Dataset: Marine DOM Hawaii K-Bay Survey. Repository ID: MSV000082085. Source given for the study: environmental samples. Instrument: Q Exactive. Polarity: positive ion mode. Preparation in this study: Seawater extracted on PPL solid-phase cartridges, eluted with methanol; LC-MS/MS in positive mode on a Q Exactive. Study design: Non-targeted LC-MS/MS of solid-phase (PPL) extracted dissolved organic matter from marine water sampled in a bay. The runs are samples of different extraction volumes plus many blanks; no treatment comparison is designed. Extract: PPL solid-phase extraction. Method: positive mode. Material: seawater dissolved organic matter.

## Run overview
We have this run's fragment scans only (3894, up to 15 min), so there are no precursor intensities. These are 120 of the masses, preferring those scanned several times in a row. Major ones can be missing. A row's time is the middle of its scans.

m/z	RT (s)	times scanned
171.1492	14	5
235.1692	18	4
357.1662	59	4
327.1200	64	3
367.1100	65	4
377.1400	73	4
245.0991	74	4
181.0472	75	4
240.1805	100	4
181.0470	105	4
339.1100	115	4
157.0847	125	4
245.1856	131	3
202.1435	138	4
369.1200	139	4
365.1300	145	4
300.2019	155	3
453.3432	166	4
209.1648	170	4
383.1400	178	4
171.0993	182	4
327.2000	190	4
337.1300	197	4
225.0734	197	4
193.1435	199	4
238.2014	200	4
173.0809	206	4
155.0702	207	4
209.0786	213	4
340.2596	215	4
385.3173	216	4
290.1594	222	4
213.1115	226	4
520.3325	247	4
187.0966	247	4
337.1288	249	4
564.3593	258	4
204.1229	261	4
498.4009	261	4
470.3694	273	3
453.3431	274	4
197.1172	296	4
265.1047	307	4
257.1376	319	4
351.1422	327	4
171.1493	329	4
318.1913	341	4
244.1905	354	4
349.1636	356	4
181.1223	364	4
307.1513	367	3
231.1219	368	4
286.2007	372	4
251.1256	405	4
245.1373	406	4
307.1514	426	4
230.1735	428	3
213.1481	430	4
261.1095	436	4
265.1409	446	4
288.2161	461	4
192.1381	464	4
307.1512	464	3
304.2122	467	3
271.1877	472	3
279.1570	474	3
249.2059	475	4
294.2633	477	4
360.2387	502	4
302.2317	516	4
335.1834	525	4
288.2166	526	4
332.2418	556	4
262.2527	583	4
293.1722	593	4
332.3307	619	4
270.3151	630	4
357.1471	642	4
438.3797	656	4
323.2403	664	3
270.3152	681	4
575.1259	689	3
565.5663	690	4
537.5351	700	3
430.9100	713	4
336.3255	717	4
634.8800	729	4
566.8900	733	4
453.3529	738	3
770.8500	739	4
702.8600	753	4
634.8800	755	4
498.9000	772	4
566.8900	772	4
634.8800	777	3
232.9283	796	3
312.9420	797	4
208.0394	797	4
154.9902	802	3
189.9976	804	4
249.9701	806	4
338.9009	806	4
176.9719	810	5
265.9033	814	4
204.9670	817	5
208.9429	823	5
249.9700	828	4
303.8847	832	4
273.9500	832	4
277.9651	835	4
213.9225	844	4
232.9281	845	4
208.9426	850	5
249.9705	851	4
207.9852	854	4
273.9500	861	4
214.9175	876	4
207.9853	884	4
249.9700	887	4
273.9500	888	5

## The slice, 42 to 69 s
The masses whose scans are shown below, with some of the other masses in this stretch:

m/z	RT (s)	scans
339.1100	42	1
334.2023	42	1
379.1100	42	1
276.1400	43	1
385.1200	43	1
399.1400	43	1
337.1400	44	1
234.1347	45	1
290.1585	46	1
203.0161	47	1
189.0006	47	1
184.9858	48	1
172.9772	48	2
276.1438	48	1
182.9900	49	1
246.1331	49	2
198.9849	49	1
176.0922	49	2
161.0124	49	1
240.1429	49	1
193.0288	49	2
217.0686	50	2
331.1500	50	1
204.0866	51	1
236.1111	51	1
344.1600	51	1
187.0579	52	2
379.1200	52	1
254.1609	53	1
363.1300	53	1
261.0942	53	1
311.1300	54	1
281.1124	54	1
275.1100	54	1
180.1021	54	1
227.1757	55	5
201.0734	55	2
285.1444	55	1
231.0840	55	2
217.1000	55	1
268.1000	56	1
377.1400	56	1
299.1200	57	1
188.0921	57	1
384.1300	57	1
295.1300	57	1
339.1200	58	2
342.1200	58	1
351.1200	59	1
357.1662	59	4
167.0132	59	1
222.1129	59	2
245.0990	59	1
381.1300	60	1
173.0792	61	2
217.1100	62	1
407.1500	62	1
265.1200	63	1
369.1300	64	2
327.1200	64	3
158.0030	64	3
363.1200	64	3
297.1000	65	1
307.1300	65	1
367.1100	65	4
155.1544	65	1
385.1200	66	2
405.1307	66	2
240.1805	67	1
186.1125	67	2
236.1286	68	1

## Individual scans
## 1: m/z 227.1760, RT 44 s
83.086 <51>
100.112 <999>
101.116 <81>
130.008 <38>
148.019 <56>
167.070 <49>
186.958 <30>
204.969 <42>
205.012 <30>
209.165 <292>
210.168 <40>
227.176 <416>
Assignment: [M+H]+ of C12H22N2O2; best candidate, uncertain: 1,8-diazacyclotetradecane-2,7-dione, O=C1CCCCC(=O)NCCCCCCN1. This scan alone may not settle the call. (p = 0.59).
Structure candidates for C12H22N2O2 [M+H]+, most likely first:
1,8-diazacyclotetradecane-2,7-dione, O=C1CCCCC(=O)NCCCCCCN1 59%
none of these 41%
Annotated peaks:
227.176 C12H23N2O2+ (precursor)
209.165 C12H21N2O+
100.112 C6H14N+
83.086 C6H11+

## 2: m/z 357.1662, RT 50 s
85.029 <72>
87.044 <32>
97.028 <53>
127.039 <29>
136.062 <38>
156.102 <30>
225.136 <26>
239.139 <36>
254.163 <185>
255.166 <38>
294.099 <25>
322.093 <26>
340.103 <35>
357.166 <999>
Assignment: Low-mass fragments fit 87.044 C4H7O2+, 85.029 C4H5O2+. Formula candidates: C16H25N2O7+ 0.13.

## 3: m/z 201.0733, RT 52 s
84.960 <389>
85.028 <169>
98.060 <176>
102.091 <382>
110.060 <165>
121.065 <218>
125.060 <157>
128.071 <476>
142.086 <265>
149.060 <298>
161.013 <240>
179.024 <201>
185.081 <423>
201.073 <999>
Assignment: No annotation.

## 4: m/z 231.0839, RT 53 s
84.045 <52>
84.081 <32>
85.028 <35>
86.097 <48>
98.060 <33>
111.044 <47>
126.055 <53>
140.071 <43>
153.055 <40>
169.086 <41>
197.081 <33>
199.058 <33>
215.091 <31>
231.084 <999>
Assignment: Reads as inorganic or metal-containing ion. This scan alone may not settle the call. (p = 0.78)

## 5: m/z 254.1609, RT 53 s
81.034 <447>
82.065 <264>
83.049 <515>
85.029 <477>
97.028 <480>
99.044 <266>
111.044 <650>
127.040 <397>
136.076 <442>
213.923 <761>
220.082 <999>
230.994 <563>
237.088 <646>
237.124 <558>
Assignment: Reads as inorganic or metal-containing ion. This scan alone may not settle the call. (p = 0.70)

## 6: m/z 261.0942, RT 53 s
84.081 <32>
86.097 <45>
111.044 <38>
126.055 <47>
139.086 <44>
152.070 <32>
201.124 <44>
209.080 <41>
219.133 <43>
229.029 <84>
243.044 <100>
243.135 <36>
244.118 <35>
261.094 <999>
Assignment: Low-mass fragments fit 86.097 C5H12N+, 84.081 C5H10N+.

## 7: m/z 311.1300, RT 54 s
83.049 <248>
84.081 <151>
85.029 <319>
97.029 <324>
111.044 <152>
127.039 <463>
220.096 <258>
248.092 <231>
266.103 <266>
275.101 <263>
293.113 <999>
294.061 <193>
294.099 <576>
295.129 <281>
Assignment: Low-mass fragments fit 127.039 C6H7O3+, 111.044 C6H7O2+, 85.029 C4H5O2+, 84.081 C5H10N+, 83.049 C5H7O+.

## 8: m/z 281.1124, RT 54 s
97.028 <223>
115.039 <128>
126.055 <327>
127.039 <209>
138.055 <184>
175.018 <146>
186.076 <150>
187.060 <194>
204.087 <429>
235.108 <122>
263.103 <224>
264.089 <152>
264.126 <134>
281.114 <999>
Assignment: Tentative composition C13H17N2O5+. This scan alone may not settle the call. (p = 0.65).
Annotated peaks:
281.114 C13H17N2O5+ (precursor)
263.103 C13H15N2O4+
235.108 C12H15N2O3+
204.087 C8H14NO5+
187.060 C8H11O5+
186.076 C8H12NO4+
138.055 C7H8NO2+
127.039 C6H7O3+
126.055 C6H8NO2+
115.039 C5H7O3+
97.028 C5H5O2+

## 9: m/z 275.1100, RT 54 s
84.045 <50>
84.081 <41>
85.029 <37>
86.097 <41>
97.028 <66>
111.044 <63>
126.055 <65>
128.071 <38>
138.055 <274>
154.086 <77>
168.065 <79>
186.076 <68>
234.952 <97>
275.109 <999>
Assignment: Low-mass fragments fit 128.071 C6H10NO2+, 86.097 C5H12N+, 85.029 C4H5O2+, 84.081 C5H10N+, 84.045 C4H6NO+.

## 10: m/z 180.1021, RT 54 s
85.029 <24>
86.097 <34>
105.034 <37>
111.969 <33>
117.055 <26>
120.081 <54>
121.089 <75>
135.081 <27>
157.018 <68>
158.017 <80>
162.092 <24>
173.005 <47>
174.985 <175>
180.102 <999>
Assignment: Likely formula C10H13NO2 ([M+H]+, ion C10H14NO2+).

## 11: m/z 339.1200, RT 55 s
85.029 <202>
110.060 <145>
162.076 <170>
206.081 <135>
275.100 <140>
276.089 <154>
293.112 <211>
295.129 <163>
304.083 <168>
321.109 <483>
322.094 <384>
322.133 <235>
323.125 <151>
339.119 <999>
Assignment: Tentative composition C15H19N2O7+. This scan alone may not settle the call. (p = 0.59).
Annotated peaks:
339.119 C15H19N2O7+ (precursor)
322.094 C15H16NO7+
321.109 C15H17N2O6+
304.083 C15H14NO6+
295.129 C14H19N2O5+
293.112 C14H17N2O5+
275.100 C11H17NO7+•
206.081 C11H12NO3+
162.076 C6H12NO4+
110.060 C6H8NO+
85.029 C4H5O2+

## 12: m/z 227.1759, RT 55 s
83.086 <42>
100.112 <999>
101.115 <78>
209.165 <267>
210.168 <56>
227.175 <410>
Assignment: Likely formula C12H22N2O2 ([M+H]+, ion C12H23N2O2+). (p = 0.82).
Structure candidates for C12H22N2O2 [M+H]+, most likely first:
1,8-diazacyclotetradecane-2,7-dione, O=C1CCCCC(=O)NCCCCCCN1 37%
none of these 63%
Annotated peaks:
227.175 C12H23N2O2+ (precursor)
209.165 C12H21N2O+
100.112 C6H14N+
83.086 C6H11+

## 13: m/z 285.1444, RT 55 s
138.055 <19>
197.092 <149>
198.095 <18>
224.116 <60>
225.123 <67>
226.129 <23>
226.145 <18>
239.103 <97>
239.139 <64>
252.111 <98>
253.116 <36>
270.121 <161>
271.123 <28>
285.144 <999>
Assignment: Likely Palythene, CC=CNC1=C(OC)C(=NCC(=O)O)CC(O)(CO)C1 (C13H20N2O5, [M+H]+). (p = 0.74). Likely class: Carboxylic acids and derivatives.
Structure candidates for C13H20N2O5 [M+H]+, most likely first:
Palythene, CC=CNC1=C(OC)C(=NCC(=O)O)CC(O)(CO)C1 74%
none of these 26%
Annotated peaks:
285.144 C13H21N2O5+ (precursor)
270.121 C12H18N2O5+•
252.111 C12H16N2O4+•
239.139 C12H19N2O3+
239.103 C11H15N2O4+
226.145 C12H20NO3+
225.123 C11H17N2O3+ (*N=C1CC(O)(CO)CC(NC=CC)=C1OC)
224.116 C11H16N2O3+•
197.092 C9H13N2O3+
138.055 C7H8NO2+

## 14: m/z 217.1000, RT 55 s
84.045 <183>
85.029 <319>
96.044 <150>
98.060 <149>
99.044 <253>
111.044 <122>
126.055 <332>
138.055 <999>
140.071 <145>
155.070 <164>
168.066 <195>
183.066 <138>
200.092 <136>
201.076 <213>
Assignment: Low-mass fragments fit 85.029 C4H5O2+, 84.045 C4H6NO+. Formula candidates: C9H17N2O2S+ 0.09.

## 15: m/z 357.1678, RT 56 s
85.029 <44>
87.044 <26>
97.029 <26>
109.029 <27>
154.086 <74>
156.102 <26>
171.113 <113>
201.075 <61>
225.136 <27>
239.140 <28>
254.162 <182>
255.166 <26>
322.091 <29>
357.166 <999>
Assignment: Low-mass fragments fit 109.029 C6H5O2+, 87.044 C4H7O2+, 85.029 C4H5O2+.

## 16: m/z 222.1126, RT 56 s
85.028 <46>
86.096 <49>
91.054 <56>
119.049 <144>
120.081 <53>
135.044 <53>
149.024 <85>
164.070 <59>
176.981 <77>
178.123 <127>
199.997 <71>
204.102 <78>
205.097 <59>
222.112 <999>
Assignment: Likely formula C12H15NO3 ([M+H]+, ion C12H16NO3+). (p = 0.72).
Annotated peaks:
222.112 C12H16NO3+ (precursor)
204.102 C12H14NO2+
178.123 C11H16NO+
164.070 C9H10NO2+
149.024 C8H5O3+
135.044 C8H7O2+
120.081 C8H10N+
119.049 C8H7O+
91.054 C7H7+
86.096 C5H12N+
85.028 C4H5O2+

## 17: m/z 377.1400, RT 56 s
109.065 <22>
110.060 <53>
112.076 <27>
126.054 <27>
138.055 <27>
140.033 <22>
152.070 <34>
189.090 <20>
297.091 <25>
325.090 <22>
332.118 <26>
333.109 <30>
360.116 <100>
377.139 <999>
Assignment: Neutral losses: CH3NO to 332.118.

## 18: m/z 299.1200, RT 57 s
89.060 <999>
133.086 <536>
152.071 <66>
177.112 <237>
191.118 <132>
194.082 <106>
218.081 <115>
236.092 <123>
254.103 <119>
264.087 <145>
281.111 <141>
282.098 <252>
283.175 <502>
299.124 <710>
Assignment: Probably not a sample metabolite as such: calcium adduct ion, CaC10H27O5S+. (p = 0.58)

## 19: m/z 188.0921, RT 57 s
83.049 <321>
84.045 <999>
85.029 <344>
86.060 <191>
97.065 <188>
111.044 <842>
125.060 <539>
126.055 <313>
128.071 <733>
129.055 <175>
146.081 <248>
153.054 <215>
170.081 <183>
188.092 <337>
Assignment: Composition C8H14NO4+; not identified further. (p = 1.00). Likely class: Organooxygen compounds.
Annotated peaks:
188.092 C8H14NO4+ (precursor)
170.081 C8H12NO3+
153.054 C8H9O3+
146.081 C6H12NO3+
129.055 C6H9O3+
128.071 C6H10NO2+
126.055 C6H8NO2+
125.060 C7H9O2+
111.044 C6H7O2+
97.065 C6H9O+
86.060 C4H8NO+
85.029 C4H5O2+
84.045 C4H6NO+
83.049 C5H7O+

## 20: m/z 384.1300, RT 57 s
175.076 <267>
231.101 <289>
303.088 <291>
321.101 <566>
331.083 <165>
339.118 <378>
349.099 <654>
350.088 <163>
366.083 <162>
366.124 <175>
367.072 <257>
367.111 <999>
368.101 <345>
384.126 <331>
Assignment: Tentative composition C17H22NO9+. This scan alone may not settle the call. (p = 0.56).
Annotated peaks:
384.126 C17H22NO9+ (precursor)
350.088 C16H16NO8+
331.083 C17H15O7+
303.088 C16H15O6+
231.101 C14H15O3+
175.076 C11H11O2+

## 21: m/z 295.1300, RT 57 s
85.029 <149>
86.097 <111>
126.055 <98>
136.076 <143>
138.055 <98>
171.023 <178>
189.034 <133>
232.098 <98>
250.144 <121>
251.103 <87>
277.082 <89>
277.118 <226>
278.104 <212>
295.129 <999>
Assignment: Neutral losses: NH3 to 278.104. Low-mass fragments fit 86.097 C5H12N+, 85.029 C4H5O2+.

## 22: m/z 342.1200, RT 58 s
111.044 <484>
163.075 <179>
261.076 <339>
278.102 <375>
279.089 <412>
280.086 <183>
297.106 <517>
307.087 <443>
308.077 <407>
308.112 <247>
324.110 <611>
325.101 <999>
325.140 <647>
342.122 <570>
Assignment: Neutral losses: H2O to 324.110.

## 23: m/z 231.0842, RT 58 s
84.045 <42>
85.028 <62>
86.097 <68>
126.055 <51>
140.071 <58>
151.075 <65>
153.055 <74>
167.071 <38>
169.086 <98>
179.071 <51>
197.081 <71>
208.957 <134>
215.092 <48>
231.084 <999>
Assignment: Reads as inorganic or metal-containing ion. This scan alone may not settle the call. (p = 0.78)

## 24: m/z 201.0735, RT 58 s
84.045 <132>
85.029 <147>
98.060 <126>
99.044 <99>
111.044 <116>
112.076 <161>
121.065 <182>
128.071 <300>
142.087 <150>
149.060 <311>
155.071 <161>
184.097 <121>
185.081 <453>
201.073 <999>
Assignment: Tentative composition C7H14NaO5+. The call may need more than this one scan. Much of the strong signal is not assigned to this ion.

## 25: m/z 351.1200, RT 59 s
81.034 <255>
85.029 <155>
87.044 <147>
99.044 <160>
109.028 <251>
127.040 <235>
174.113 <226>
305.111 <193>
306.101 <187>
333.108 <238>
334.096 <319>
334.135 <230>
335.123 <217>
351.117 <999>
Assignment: Low-mass fragments fit 127.040 C6H7O3+, 87.044 C4H7O2+, 85.029 C4H5O2+, 81.034 C5H5O+.

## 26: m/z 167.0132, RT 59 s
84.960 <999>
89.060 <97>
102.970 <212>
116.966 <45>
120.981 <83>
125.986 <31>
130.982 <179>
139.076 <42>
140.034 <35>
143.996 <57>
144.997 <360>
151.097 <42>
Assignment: Reads as inorganic or metal-containing ion. (p = 0.80)

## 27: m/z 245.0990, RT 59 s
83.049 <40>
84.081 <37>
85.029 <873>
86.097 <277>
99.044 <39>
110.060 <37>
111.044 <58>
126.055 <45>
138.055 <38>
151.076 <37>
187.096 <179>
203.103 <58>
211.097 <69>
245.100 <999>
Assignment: Unassigned.

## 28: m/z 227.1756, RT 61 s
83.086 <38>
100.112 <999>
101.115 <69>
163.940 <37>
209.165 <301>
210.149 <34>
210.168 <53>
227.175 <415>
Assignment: Composition C12H23N2O2+; not identified further. (p = 1.00).
Annotated peaks:
227.175 C12H23N2O2+ (precursor)
209.165 C12H21N2O+
100.112 C6H14N+

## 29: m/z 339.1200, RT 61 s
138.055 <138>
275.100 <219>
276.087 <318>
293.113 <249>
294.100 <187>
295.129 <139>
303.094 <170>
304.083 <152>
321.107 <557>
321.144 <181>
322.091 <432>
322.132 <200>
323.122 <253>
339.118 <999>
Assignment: Tentative composition C15H19N2O7+. This scan alone may not settle the call. (p = 0.59).
Annotated peaks:
339.118 C15H19N2O7+ (precursor)
322.091 C15H16NO7+
321.107 C15H17N2O6+
304.083 C15H14NO6+
295.129 C14H19N2O5+
293.113 C14H17N2O5+
276.087 C14H14NO5+
275.100 C11H17NO7+•
138.055 C7H8NO2+

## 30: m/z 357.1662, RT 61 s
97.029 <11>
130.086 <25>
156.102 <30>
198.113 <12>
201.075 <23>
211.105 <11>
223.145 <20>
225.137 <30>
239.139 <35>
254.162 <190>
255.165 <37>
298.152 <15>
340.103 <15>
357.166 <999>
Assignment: Low-mass fragments fit 97.029 C5H5O2+. Formula candidates: C16H25N2O7+ 0.11.

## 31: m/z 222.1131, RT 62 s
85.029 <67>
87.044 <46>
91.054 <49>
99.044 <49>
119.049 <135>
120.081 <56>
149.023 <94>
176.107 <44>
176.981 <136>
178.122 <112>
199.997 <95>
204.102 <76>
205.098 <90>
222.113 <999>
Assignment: Likely formula C12H15NO3 ([M+H]+, ion C12H16NO3+). (p = 0.77).
Annotated peaks:
222.113 C12H16NO3+ (precursor)
204.102 C12H14NO2+
178.122 C11H16NO+
176.107 C11H14NO+
149.023 C8H5O3+
120.081 C8H10N+
119.049 C8H7O+
99.044 C5H7O2+
91.054 C7H7+
87.044 C4H7O2+
85.029 C4H5O2+

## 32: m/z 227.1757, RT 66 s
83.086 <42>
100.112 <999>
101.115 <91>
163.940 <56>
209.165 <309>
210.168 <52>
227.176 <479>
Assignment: Likely formula C12H22N2O2 ([M+H]+, ion C12H23N2O2+). (p = 0.82).
Structure candidates for C12H22N2O2 [M+H]+, most likely first:
1,8-diazacyclotetradecane-2,7-dione, O=C1CCCCC(=O)NCCCCCCN1 37%
none of these 63%
Annotated peaks:
227.176 C12H23N2O2+ (precursor)
209.165 C12H21N2O+
100.112 C6H14N+
83.086 C6H11+

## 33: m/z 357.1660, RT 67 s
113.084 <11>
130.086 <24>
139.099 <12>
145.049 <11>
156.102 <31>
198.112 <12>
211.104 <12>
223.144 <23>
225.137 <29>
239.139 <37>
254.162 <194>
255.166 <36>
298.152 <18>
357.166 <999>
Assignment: Formula candidates: C16H25N2O7+ 0.25.

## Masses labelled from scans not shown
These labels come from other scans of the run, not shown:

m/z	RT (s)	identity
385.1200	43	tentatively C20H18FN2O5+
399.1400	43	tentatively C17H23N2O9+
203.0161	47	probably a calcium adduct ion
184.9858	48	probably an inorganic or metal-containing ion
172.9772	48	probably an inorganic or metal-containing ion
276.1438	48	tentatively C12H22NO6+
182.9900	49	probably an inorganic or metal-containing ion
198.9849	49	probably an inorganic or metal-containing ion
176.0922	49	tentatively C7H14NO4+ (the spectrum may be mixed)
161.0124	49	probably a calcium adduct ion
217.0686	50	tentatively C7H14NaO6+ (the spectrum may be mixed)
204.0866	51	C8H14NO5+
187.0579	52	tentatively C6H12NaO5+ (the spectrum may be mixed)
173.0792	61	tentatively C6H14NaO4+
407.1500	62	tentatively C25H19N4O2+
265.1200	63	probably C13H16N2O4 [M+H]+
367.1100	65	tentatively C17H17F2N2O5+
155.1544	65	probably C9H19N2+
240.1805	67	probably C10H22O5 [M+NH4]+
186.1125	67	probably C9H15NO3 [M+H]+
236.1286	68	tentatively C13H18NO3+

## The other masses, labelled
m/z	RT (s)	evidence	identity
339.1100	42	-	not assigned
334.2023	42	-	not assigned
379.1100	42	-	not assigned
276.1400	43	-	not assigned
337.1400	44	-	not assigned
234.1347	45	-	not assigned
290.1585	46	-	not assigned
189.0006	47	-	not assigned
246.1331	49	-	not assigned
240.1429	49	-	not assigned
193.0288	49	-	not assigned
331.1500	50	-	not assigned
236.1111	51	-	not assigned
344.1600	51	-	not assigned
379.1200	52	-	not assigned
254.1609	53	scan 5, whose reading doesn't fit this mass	not assigned
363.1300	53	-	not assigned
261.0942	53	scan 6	not assigned
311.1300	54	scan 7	not assigned
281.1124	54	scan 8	tentatively C13H17N2O5+
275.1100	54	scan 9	not assigned
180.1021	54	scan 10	probably C10H13NO2 [M+H]+
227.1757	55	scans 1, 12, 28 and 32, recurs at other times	tentatively 1,8-diazacyclotetradecane-2,7-dione, C12H22N2O2 [M+H]+, usually a lab contaminant (perhaps background, or a peak's tail)
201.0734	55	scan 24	tentatively C7H14NaO5+ (the spectrum may be mixed)
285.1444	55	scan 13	likely Palythene, C13H20N2O5 [M+H]+
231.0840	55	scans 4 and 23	probably an inorganic or metal-containing ion
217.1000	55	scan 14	not assigned
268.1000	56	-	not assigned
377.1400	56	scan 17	not assigned
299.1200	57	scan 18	probably a calcium adduct ion
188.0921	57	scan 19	C8H14NO4+
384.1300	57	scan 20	tentatively C17H22NO9+
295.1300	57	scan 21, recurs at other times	not assigned (perhaps background, or a peak's tail)
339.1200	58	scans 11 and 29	tentatively C15H19N2O7+
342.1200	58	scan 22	not assigned
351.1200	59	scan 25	not assigned
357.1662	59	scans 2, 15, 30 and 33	not assigned
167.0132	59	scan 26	probably an inorganic or metal-containing ion
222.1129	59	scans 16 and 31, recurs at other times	probably C12H15NO3 [M+H]+ (perhaps background, or a peak's tail)
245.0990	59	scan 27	not assigned
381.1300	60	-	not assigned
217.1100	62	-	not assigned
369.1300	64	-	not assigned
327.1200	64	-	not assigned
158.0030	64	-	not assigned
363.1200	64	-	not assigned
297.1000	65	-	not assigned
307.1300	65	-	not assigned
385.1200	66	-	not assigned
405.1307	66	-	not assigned